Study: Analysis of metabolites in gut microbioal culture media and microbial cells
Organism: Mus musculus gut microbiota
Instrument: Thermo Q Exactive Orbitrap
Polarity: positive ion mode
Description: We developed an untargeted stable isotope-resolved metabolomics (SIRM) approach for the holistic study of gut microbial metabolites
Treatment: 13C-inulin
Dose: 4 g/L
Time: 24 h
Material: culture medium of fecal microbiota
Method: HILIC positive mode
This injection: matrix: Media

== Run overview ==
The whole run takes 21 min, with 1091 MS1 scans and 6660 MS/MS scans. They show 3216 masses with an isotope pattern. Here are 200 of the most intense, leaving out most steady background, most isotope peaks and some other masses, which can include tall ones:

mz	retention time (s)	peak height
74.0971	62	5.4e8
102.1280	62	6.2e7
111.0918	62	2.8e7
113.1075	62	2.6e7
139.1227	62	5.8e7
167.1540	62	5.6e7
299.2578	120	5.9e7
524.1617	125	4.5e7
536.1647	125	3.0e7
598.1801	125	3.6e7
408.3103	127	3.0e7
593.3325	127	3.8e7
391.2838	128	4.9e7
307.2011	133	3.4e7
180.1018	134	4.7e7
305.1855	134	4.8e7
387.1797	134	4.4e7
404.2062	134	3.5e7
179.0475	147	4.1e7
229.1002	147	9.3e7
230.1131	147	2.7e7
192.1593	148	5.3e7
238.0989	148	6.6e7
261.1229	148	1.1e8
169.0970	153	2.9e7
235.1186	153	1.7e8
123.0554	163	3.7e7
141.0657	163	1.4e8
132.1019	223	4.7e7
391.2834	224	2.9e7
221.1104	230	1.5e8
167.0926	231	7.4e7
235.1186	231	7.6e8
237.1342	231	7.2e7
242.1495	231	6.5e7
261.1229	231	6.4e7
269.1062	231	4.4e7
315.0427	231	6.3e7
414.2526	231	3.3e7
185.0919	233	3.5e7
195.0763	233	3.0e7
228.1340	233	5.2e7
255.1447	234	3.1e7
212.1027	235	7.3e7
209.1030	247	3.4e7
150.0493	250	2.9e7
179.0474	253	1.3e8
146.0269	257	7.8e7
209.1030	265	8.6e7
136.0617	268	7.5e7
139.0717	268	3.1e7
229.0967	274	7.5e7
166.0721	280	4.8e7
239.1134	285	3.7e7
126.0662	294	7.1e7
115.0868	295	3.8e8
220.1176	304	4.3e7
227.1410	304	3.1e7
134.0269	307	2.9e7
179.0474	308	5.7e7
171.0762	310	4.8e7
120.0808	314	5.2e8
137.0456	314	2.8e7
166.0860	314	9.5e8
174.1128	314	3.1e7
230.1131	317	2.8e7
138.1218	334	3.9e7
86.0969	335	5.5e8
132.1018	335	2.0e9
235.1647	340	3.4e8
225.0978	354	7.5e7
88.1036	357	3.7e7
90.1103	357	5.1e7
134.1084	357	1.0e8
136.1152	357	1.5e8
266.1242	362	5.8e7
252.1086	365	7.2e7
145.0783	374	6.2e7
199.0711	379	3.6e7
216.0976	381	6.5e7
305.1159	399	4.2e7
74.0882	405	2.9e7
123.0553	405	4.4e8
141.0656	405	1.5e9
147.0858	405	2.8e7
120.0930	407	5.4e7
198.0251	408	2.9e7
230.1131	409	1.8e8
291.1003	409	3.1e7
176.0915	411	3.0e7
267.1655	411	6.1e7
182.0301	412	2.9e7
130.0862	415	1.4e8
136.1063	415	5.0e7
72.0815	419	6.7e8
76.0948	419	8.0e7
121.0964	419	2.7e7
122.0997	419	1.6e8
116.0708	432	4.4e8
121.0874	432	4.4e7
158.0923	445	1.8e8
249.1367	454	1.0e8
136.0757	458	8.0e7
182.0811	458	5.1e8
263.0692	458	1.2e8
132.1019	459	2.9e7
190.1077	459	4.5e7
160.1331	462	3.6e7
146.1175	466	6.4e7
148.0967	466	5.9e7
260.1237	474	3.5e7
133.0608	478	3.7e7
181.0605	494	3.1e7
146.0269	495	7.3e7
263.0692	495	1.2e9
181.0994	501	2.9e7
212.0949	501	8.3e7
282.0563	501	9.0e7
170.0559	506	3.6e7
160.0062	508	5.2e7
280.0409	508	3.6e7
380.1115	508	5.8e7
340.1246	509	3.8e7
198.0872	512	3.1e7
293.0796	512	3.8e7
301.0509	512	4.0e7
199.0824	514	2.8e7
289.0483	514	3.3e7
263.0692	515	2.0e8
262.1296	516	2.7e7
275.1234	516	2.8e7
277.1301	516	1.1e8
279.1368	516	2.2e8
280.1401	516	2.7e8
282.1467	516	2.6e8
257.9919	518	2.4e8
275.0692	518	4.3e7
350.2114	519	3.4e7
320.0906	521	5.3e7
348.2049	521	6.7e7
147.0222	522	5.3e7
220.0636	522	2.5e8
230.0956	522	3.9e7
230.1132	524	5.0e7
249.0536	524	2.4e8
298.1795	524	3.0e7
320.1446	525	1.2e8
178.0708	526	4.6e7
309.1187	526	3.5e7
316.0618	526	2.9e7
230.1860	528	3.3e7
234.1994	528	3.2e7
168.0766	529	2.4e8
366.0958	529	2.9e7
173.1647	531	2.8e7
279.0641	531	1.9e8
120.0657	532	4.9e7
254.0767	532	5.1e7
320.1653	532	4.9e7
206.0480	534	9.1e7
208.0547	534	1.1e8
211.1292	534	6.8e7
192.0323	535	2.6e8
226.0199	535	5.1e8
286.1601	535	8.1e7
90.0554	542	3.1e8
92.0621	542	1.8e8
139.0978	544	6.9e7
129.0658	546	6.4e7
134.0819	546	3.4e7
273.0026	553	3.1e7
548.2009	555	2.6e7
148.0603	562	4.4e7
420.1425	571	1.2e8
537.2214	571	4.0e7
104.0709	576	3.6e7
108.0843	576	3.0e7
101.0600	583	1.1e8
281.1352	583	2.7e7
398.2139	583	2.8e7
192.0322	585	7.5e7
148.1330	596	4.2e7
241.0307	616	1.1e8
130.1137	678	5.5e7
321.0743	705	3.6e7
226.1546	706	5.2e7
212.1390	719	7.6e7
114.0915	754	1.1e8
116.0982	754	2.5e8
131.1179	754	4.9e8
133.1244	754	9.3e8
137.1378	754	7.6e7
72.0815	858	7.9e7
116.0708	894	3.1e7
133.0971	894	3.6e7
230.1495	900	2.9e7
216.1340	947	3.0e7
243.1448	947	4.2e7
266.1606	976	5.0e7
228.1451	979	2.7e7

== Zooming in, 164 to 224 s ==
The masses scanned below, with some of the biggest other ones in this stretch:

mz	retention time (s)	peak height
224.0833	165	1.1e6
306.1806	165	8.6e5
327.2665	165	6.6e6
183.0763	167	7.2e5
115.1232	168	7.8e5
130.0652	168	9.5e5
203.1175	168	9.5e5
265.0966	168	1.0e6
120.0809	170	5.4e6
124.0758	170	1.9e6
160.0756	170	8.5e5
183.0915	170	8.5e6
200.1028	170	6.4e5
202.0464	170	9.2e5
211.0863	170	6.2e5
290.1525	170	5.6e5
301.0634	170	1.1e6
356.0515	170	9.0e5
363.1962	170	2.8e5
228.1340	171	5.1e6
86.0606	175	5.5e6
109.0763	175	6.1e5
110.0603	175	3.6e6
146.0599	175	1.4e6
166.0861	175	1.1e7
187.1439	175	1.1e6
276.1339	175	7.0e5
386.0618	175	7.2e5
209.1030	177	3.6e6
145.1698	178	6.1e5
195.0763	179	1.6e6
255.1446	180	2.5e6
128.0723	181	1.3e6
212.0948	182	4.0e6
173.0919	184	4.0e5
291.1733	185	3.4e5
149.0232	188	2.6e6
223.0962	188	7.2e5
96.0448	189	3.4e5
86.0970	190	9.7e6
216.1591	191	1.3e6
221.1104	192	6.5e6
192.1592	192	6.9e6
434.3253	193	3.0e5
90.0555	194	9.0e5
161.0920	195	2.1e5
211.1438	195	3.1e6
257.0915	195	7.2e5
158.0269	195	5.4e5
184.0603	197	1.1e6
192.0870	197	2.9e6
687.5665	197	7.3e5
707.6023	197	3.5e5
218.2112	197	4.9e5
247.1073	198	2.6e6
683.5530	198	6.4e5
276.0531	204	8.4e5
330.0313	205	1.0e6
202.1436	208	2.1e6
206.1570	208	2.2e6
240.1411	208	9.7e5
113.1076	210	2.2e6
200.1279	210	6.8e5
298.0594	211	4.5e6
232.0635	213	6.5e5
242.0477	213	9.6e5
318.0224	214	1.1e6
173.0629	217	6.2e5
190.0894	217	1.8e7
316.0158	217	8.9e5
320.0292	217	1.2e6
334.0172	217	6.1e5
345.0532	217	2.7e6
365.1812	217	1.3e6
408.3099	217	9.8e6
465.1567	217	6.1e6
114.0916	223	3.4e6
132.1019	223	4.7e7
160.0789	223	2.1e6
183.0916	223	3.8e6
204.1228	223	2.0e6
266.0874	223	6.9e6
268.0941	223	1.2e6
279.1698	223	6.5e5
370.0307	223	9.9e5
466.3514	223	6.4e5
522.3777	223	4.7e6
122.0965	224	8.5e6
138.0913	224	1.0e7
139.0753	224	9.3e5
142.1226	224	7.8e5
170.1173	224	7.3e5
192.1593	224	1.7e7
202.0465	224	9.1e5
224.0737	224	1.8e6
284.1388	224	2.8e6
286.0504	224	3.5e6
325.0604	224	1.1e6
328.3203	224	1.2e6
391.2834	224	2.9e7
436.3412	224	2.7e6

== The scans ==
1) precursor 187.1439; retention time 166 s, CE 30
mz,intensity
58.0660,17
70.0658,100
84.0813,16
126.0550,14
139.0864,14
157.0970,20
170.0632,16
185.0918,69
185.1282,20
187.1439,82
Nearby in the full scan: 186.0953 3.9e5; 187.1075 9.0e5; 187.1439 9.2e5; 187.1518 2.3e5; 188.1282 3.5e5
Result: Likely formula C9H18N2O2 ([M+H]+, ion C9H19N2O2+). The spectrum may be mixed.
Peak assignments:
  187.1439 C9H19N2O2+ (precursor)
  157.0970 C7H13N2O2+ (loss of C2H6)
  139.0864 C7H11N2O+
  84.0813 C5H10N+
  70.0658 C4H8N+
  58.0660 C3H8N+

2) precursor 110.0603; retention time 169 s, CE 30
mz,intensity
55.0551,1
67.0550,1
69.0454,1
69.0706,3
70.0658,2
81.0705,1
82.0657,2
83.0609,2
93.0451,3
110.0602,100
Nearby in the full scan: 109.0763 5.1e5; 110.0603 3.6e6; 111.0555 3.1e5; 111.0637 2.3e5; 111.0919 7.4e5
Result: Likely formula C6H7NO ([M+H]+, ion C6H8NO+).

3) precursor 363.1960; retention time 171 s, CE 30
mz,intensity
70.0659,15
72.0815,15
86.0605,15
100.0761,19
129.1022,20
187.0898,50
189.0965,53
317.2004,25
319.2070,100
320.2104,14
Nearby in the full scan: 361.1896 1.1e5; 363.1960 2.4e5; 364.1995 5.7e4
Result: Neutral losses: CO2 to 319.2070. Small ions: 129.1022 C6H13N2O+, 100.0761 C5H10NO+, 86.0605 C4H8NO+, 72.0815 C4H10N+, 70.0659 C4H8N+.

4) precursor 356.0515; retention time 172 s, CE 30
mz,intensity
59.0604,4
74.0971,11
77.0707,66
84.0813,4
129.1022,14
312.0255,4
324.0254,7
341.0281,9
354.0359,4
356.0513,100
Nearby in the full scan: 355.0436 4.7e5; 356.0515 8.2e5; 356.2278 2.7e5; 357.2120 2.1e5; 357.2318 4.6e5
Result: Neutral losses: CH4O to 324.0254. Ranked ion formulas (unconfirmed): C8H16N5O7P2+ 0.77. If right, neutral C8H15N5O7P2, [M+H]+. If C8H16N5O7P2+: fragments: 324.0254 C7H12N5O6P2+, 312.0255 C6H12N5O6P2+, 129.1022 C6H13N2O+, 84.0813 C5H10N+, 77.0707 C2H9N2O+, 74.0971 C4H12N+, 59.0604 C2H7N2+.

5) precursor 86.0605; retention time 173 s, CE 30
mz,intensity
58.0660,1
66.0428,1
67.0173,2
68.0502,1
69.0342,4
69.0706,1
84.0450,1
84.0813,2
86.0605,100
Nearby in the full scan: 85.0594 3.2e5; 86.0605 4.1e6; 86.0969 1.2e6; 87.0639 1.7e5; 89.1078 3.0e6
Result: Likely formula C4H7NO ([M+H]+, ion C4H8NO+).

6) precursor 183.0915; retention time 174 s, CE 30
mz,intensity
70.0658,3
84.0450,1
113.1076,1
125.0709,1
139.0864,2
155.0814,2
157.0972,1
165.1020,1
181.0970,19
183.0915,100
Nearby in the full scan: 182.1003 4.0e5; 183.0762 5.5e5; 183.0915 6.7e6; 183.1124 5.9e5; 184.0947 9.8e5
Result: No annotation.

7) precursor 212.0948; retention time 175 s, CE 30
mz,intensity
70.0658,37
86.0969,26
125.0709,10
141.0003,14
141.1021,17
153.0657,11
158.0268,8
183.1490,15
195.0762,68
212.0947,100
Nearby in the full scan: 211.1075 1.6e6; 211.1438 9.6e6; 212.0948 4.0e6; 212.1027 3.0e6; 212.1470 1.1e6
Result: Best ion formula, uncertain: C7H18NO4S+. The call may need more than this one scan. The spectrum may be mixed.

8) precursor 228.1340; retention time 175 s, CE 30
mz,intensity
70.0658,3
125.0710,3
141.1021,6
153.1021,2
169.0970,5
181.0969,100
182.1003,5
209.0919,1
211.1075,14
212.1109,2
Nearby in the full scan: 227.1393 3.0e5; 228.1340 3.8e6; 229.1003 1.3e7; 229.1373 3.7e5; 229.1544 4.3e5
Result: Likely formula C10H14N2O3 ([M+NH4]+, ion C10H18N3O3+). Class: Carboxylic acids and derivatives.
Peak assignments:
  211.1075 C10H15N2O3+ (loss of NH3)
  181.0969 C9H13N2O2+ (loss of CH5NO)
  169.0970 C8H13N2O2+ (loss of C2H5NO)
  141.1021 C7H13N2O+ (loss of C3H5NO2)

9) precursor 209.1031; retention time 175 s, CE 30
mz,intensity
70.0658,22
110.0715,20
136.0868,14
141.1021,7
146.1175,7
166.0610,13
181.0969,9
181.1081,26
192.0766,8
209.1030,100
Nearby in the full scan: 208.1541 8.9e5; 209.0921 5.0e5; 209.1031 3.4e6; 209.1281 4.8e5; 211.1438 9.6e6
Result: Ion formula C9H13N4O2+; adduct and structure open.
Peak assignments:
  209.1030 C9H13N4O2+ (precursor)
  192.0766 C9H10N3O2+ (loss of NH3)
  181.1081 C8H13N4O+ (loss of CO)
  166.0610 C7H8N3O2+ (loss of C2H5N)
  141.1021 C7H13N2O+ (loss of C2N2O)
  136.0868 C7H10N3+ (loss of C2H3NO2)
  110.0715 C5H8N3+ (loss of C4H5NO2)
  70.0658 C4H8N+

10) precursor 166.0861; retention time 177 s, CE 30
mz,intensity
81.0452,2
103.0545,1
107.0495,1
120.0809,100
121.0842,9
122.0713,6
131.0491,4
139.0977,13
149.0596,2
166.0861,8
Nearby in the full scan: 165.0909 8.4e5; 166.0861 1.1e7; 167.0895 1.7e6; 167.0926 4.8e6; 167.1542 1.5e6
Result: [M+H]+ of Phenylalanine (C9H11NO2); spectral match. NC(Cc1ccccc1)C(=O)O.
Peak assignments:
  166.0861 C9H12NO2+ (precursor)
  149.0596 C9H9O2+ (loss of NH3)
  131.0491 C9H7O+ (loss of H2O + NH3)
  120.0809 C8H10N+ (loss of CH2O2)
  107.0495 C7H7O+ (loss of C2H5NO)
  103.0545 C8H7+ (loss of CH5NO2)

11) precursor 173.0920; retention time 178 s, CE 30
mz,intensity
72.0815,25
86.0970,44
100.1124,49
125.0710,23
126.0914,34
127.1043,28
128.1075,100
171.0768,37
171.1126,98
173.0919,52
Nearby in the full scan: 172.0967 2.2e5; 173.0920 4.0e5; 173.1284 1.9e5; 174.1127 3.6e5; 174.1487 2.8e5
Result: Likely formula C7H12N2O3 ([M+H]+, ion C7H13N2O3+). The spectrum may be mixed.

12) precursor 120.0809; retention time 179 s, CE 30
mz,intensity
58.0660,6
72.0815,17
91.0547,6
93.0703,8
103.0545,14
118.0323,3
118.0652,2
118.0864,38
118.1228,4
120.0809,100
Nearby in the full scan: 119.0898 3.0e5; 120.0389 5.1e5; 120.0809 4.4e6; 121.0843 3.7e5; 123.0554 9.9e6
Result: Comes out with scan 10, which has this ion among its fragments, so it may be a piece formed before the scan. Without that clue: Ion formula C8H10N+; adduct and structure open. Possibly formed in the source.

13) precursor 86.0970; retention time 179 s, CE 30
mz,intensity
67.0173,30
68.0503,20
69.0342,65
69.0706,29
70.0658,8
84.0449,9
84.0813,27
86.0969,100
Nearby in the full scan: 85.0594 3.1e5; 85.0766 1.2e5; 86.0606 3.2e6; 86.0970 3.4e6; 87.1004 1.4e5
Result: Best ion formula, uncertain: C5H12N+.

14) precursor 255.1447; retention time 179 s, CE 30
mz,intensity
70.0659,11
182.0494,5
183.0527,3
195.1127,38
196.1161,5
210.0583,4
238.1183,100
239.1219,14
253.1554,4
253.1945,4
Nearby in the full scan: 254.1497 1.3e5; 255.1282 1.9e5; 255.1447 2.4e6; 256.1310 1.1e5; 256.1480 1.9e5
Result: Likely formula C11H18N4O3 ([M+H]+, ion C11H19N4O3+).
Peak assignments:
  238.1183 C11H16N3O3+ (loss of NH3)
  195.1127 C10H15N2O2+ (loss of CH4N2O)
  70.0659 C4H8N+
Structure candidates for C11H18N4O3 [M+H]+, most likely first:
  NC(=O)NCCCC1NC(=O)C2CCCN2C1=O (in silico) (0.22)
  not listed (0.78)

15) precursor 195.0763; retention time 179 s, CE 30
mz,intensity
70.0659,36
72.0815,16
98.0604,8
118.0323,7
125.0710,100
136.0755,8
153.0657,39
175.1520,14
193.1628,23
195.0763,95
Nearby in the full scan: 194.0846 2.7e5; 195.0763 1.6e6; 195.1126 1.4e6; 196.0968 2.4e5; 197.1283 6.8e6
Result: Best ion formula, uncertain: C9H11N2O3+.
Peak assignments:
  195.0763 C9H11N2O3+ (precursor)
  153.0657 C7H9N2O2+ (loss of C2H2O)
  136.0755 C8H10NO+ (loss of CHNO2)
  125.0710 C6H9N2O+ (loss of C3H2O2)
  98.0604 C5H8NO+ (loss of C4H3NO2)
  70.0659 C4H8N+

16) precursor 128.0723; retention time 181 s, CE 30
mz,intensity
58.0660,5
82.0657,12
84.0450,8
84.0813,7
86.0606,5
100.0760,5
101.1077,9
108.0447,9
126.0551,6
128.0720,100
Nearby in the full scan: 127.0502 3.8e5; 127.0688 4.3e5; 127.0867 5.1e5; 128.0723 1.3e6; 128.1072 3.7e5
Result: Small ions: 126.0551 C6H8NO2+, 100.0760 C5H10NO+, 86.0606 C4H8NO+, 84.0813 C5H10N+, 84.0450 C4H6NO+, 82.0657 C5H8N+.

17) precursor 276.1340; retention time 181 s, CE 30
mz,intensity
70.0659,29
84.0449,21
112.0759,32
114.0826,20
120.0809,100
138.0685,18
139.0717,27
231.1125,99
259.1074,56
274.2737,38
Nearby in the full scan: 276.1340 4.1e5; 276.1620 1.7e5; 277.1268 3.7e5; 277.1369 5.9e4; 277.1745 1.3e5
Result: Best ion formula, uncertain: C14H18N3O3+.
Peak assignments:
  259.1074 C14H15N2O3+ (loss of NH3)
  231.1125 C13H15N2O2+ (loss of CH3NO)
  138.0685 C8H10O2+•
  120.0809 C8H10N+
  112.0759 C6H10NO+
  84.0449 C4H6NO+
  70.0659 C4H8N+

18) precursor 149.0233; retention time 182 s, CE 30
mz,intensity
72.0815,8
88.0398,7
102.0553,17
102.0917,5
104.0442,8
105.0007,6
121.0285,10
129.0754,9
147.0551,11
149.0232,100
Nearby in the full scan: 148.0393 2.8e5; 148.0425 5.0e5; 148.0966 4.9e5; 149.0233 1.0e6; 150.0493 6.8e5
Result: Best ion formula, uncertain: C8H5O3+.

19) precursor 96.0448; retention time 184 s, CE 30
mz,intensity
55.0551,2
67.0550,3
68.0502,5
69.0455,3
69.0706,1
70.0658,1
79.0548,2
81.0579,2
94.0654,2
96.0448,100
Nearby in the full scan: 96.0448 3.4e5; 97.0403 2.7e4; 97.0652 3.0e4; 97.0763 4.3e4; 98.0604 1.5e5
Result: Neutral losses: CO to 68.0502.

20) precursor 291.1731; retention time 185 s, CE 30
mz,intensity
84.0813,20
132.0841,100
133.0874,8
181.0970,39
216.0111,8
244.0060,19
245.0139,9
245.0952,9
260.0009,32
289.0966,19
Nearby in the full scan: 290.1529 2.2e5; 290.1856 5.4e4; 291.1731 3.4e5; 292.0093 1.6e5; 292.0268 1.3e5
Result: Small ions: 84.0813 C5H10N+.

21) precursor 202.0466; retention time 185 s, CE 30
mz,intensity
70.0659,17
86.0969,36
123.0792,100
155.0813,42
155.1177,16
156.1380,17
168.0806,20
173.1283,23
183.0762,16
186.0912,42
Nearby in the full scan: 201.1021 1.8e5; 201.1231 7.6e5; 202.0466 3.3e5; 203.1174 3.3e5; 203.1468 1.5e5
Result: No annotation.

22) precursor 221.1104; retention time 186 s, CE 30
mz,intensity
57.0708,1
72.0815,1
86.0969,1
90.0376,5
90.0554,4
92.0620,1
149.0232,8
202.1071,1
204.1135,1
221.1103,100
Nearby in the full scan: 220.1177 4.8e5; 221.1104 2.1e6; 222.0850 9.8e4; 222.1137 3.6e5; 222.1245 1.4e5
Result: Ion formula C12H17N2S+; adduct and structure open. A better scan would help confirm this.

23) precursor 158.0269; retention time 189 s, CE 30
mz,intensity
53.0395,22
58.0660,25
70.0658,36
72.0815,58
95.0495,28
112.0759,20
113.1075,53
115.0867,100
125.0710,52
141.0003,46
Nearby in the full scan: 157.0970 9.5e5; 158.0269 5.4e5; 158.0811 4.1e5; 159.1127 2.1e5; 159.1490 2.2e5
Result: Best ion formula, uncertain: C6H8NO2S+. Some main peaks are unassigned, so the spectrum may be mixed. The spectrum may be mixed.

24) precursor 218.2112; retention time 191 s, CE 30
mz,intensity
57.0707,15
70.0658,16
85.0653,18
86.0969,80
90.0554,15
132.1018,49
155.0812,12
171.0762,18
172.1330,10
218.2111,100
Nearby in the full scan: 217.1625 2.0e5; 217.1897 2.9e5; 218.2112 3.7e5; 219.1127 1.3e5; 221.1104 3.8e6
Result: Likely formula C12H27NO2 ([M+H]+, ion C12H28NO2+).
Peak assignments:
  218.2111 C12H28NO2+ (precursor)
  132.1018 C6H14NO2+ (loss of C6H14)
  90.0554 C3H8NO2+
  86.0969 C5H12N+
  85.0653 C5H9O+
  70.0658 C4H8N+
  57.0707 C4H9+
Structure candidates for C12H24O2 [M+NH4]+, most likely first:
  Dodecanoic acid, CCCCCCCCCCCC(=O)O (0.14)
  not listed (0.86)

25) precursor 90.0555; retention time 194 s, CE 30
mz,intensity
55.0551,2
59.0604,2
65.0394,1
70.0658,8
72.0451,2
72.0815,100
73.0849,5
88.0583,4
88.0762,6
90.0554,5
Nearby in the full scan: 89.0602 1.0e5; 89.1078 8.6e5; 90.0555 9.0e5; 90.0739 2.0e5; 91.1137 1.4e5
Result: Unknown.

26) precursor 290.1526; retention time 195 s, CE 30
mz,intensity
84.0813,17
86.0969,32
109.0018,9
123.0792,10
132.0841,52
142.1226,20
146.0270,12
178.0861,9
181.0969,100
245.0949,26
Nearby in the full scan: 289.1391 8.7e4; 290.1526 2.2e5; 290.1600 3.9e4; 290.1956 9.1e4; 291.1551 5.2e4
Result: Neutral losses: C2H7N to 245.0949. Small ions: 142.1226 C8H16NO+, 86.0969 C5H12N+, 84.0813 C5H10N+. Ranked ion formulas (unconfirmed): C12H24N3O3S+ 0.32.

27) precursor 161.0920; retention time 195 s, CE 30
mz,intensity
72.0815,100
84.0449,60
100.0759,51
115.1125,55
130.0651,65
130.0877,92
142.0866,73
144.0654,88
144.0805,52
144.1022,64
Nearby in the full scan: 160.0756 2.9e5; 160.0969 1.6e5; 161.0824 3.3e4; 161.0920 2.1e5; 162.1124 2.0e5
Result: Ion formula C6H13N2O3+; adduct and structure open. The spectrum may be mixed.

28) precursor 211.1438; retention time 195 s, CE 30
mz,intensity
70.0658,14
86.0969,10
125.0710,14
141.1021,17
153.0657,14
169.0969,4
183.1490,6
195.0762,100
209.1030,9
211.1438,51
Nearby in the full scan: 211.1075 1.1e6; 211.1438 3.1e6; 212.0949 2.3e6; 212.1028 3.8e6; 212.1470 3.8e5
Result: Likely formula C11H18N2O2 ([M+H]+, ion C11H19N2O2+).

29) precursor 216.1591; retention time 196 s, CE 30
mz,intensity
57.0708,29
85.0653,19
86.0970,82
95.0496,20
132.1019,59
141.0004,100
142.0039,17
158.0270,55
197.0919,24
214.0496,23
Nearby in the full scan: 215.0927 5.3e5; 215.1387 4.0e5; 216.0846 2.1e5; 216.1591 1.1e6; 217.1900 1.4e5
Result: Best ion formula, uncertain: C11H22NO3+. The call may need more than this one scan.

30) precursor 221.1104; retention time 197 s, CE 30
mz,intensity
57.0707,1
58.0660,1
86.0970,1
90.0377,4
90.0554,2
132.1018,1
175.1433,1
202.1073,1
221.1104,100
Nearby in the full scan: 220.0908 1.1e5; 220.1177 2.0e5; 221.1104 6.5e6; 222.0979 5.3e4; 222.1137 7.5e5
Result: [M+H]+ of C12H16N2S; best candidate, uncertain: Xylazine, Cc1cccc(C)c1NC1=NCCCS1. Class: Benzene and substituted derivatives.
Peak assignments:
  221.1104 C12H17N2S+ (precursor)
  90.0377 C3H8NS+
  86.0970 C5H12N+
  58.0660 C3H8N+
  57.0707 C4H9+
Structure candidates for C12H16N2S [M+H]+, most likely first:
  Xylazine, Cc1cccc(C)c1NC1=NCCCS1 (0.69)
  not listed (0.31)

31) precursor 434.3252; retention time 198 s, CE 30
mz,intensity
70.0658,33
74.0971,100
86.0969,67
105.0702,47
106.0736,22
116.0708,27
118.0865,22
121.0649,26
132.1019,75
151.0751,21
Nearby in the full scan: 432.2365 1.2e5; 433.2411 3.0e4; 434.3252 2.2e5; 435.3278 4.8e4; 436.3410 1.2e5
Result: Best ion formula, uncertain: C26H44NO4+.
Peak assignments:
  151.0751 C9H11O2+
  132.1019 C6H14NO2+
  121.0649 C8H9O+
  118.0865 C5H12NO2+
  116.0708 C5H10NO2+
  105.0702 C8H9+
  86.0969 C5H12N+
  74.0971 C4H12N+
  70.0658 C4H8N+

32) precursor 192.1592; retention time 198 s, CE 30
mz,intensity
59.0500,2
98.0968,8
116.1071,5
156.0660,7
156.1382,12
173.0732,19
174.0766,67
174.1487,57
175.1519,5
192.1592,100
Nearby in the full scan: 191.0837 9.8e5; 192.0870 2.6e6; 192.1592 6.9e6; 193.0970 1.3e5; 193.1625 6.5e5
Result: Likely formula C9H21NO3 ([M+H]+, ion C9H22NO3+).

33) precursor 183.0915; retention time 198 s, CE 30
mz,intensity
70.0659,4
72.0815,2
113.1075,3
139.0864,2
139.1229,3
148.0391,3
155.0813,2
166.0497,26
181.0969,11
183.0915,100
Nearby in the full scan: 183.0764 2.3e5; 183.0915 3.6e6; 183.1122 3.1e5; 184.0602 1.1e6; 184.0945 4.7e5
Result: Small ions: 72.0815 C4H10N+.

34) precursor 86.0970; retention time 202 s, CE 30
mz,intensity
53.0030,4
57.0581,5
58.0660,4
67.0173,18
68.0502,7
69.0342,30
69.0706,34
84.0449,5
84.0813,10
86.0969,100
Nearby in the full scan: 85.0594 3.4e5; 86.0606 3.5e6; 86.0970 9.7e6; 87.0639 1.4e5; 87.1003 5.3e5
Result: Best ion formula, uncertain: C5H12N+.

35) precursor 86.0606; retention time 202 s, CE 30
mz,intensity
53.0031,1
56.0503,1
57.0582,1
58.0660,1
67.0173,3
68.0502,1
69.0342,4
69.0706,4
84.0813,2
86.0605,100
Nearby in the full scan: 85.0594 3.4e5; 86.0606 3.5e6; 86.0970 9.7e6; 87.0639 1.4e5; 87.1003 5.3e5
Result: Likely formula C4H7NO ([M+H]+, ion C4H8NO+). The spectrum may be mixed.

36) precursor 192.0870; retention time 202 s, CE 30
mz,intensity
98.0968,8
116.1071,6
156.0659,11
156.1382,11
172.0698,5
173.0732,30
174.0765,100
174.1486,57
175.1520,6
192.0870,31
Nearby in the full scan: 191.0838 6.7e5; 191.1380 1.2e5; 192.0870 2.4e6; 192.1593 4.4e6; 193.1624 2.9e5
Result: Neutral losses: H2O to 174.0765. Small ions: 174.0765 C7H12NO4+, 116.1071 C6H14NO+. The spectrum may be mixed.

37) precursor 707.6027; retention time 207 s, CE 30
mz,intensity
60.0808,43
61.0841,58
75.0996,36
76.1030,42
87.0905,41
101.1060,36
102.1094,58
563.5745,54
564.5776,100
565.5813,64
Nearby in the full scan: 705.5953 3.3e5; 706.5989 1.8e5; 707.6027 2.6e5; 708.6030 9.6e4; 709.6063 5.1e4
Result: Small ions: 60.0808 C3H10N+.

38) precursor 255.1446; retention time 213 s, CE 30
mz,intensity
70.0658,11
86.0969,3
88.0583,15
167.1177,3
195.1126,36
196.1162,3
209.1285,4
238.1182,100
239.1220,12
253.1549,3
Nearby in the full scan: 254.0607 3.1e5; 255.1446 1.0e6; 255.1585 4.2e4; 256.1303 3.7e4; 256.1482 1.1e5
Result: Likely formula C11H18N4O3 ([M+H]+, ion C11H19N4O3+).
Peak assignments:
  238.1182 C11H16N3O3+ (loss of NH3)
  195.1126 C10H15N2O2+ (loss of CH4N2O)
  70.0658 C4H8N+
Structure candidates for C11H18N4O3 [M+H]+, most likely first:
  NC(=O)NCCCC1NC(=O)C2CCCN2C1=O (in silico) (0.22)
  not listed (0.78)

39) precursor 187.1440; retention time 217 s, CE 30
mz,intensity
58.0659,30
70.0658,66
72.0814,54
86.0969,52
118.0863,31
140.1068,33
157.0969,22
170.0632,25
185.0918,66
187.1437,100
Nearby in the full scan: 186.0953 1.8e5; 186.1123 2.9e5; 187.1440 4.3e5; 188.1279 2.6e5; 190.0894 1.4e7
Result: Likely formula C9H18N2O2 ([M+H]+, ion C9H19N2O2+).
Peak assignments:
  187.1437 C9H19N2O2+ (precursor)
  157.0969 C7H13N2O2+ (loss of C2H6)
  140.1068 C8H14NO+ (loss of CH5NO)
  118.0863 C5H12NO2+ (loss of C4H7N)
  86.0969 C5H12N+
  72.0814 C4H10N+
  70.0658 C4H8N+
  58.0659 C3H8N+

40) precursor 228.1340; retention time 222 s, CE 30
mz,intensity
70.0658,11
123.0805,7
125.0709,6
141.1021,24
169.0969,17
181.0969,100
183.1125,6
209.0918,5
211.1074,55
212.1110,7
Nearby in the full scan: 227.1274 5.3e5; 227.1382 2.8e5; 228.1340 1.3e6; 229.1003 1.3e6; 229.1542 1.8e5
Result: Likely formula C10H14N2O3 ([M+NH4]+, ion C10H18N3O3+). Class: Carboxylic acids and derivatives.
Peak assignments:
  211.1074 C10H15N2O3+ (loss of NH3)
  183.1125 C9H15N2O2+ (loss of CH3NO)
  181.0969 C9H13N2O2+ (loss of CH5NO)
  169.0969 C8H13N2O2+ (loss of C2H5NO)
  141.1021 C7H13N2O+ (loss of C3H5NO2)
  125.0709 C6H9N2O+
  123.0805 C8H11O+
  70.0658 C4H8N+

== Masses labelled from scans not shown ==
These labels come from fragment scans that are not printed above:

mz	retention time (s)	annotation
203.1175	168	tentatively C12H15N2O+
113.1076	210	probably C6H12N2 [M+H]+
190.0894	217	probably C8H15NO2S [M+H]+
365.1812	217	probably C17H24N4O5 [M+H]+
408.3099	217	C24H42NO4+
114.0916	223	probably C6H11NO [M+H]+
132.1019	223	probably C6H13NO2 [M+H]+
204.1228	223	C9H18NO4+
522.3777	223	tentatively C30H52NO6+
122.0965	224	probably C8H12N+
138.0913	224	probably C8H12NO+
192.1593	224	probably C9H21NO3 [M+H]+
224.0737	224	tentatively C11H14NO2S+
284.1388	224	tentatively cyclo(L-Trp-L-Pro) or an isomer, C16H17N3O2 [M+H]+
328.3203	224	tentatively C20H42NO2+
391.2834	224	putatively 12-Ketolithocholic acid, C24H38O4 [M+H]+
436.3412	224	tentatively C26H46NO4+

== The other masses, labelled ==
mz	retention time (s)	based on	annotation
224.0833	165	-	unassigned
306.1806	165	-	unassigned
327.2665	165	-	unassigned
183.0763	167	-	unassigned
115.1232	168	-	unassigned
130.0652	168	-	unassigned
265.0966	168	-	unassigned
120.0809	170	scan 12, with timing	C8H10N+, probably an in-source fragment of the molecule that gives 166.0861 (putatively Phenylalanine)
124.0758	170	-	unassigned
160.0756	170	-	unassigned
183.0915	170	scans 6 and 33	unassigned
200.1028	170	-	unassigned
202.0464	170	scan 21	unassigned
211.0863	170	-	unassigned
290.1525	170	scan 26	unassigned
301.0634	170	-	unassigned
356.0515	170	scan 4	unassigned
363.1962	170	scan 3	unassigned
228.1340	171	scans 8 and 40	probably C10H14N2O3 [M+NH4]+
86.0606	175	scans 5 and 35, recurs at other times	probably C4H7NO [M+H]+ (perhaps background, or a peak's tail)
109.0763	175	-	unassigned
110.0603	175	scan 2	probably C6H7NO [M+H]+
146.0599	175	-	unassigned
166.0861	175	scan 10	putatively Phenylalanine, C9H11NO2 [M+H]+
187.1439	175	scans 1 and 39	probably C9H18N2O2 [M+H]+ (the spectrum may be mixed)
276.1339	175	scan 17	tentatively C14H18N3O3+
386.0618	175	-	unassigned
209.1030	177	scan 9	C9H13N4O2+
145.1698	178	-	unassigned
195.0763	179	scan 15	tentatively C9H11N2O3+
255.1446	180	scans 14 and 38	probably C11H18N4O3 [M+H]+
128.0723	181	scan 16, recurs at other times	unassigned (perhaps background, or a peak's tail)
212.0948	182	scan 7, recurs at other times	tentatively C7H18NO4S+ (the spectrum may be mixed) (perhaps background, or a peak's tail)
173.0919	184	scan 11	probably C7H12N2O3 [M+H]+ (the spectrum may be mixed)
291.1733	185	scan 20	unassigned
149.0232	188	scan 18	tentatively C8H5O3+
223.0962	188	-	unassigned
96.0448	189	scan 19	unassigned
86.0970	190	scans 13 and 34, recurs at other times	tentatively C5H12N+ (perhaps background, or a peak's tail)
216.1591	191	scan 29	tentatively C11H22NO3+
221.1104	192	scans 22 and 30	tentatively Xylazine, C12H16N2S [M+H]+
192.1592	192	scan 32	probably C9H21NO3 [M+H]+
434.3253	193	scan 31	tentatively C26H44NO4+
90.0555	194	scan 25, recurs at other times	unassigned (perhaps background, or a peak's tail)
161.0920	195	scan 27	probably C6H13N2O3+ (the spectrum may be mixed)
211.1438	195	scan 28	probably C11H18N2O2 [M+H]+
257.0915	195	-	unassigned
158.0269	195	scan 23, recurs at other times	tentatively C6H8NO2S+ (the spectrum may be mixed) (perhaps background, or a peak's tail)
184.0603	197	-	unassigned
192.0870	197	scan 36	unassigned
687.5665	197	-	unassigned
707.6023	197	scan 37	unassigned
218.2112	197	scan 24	probably C12H27NO2 [M+H]+
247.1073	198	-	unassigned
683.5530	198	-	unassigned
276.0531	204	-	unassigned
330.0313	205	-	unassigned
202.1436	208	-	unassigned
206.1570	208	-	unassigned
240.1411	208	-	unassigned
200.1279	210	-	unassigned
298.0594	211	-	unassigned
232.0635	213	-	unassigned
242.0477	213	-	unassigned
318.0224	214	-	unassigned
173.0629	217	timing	probably [M+H-NH3]+ of the molecule that gives 190.0894 (C8H15NO2S)
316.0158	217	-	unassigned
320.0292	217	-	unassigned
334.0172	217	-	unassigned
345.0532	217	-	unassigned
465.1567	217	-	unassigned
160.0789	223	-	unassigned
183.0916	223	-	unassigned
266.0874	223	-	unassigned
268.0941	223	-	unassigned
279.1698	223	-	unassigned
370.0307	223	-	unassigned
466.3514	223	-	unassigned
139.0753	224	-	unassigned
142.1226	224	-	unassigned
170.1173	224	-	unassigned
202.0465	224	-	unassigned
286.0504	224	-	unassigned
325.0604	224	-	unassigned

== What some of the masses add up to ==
- At 175 s, 2 masses probably come from one molecule, putatively Phenylalanine (C9H11NO2): 166.0861 [M+H]+ and 120.0809 fragment.
- At 217 s, 2 masses probably come from one molecule, C8H15NO2S: 190.0894 [M+H]+ and 173.0629 [M+H-NH3]+.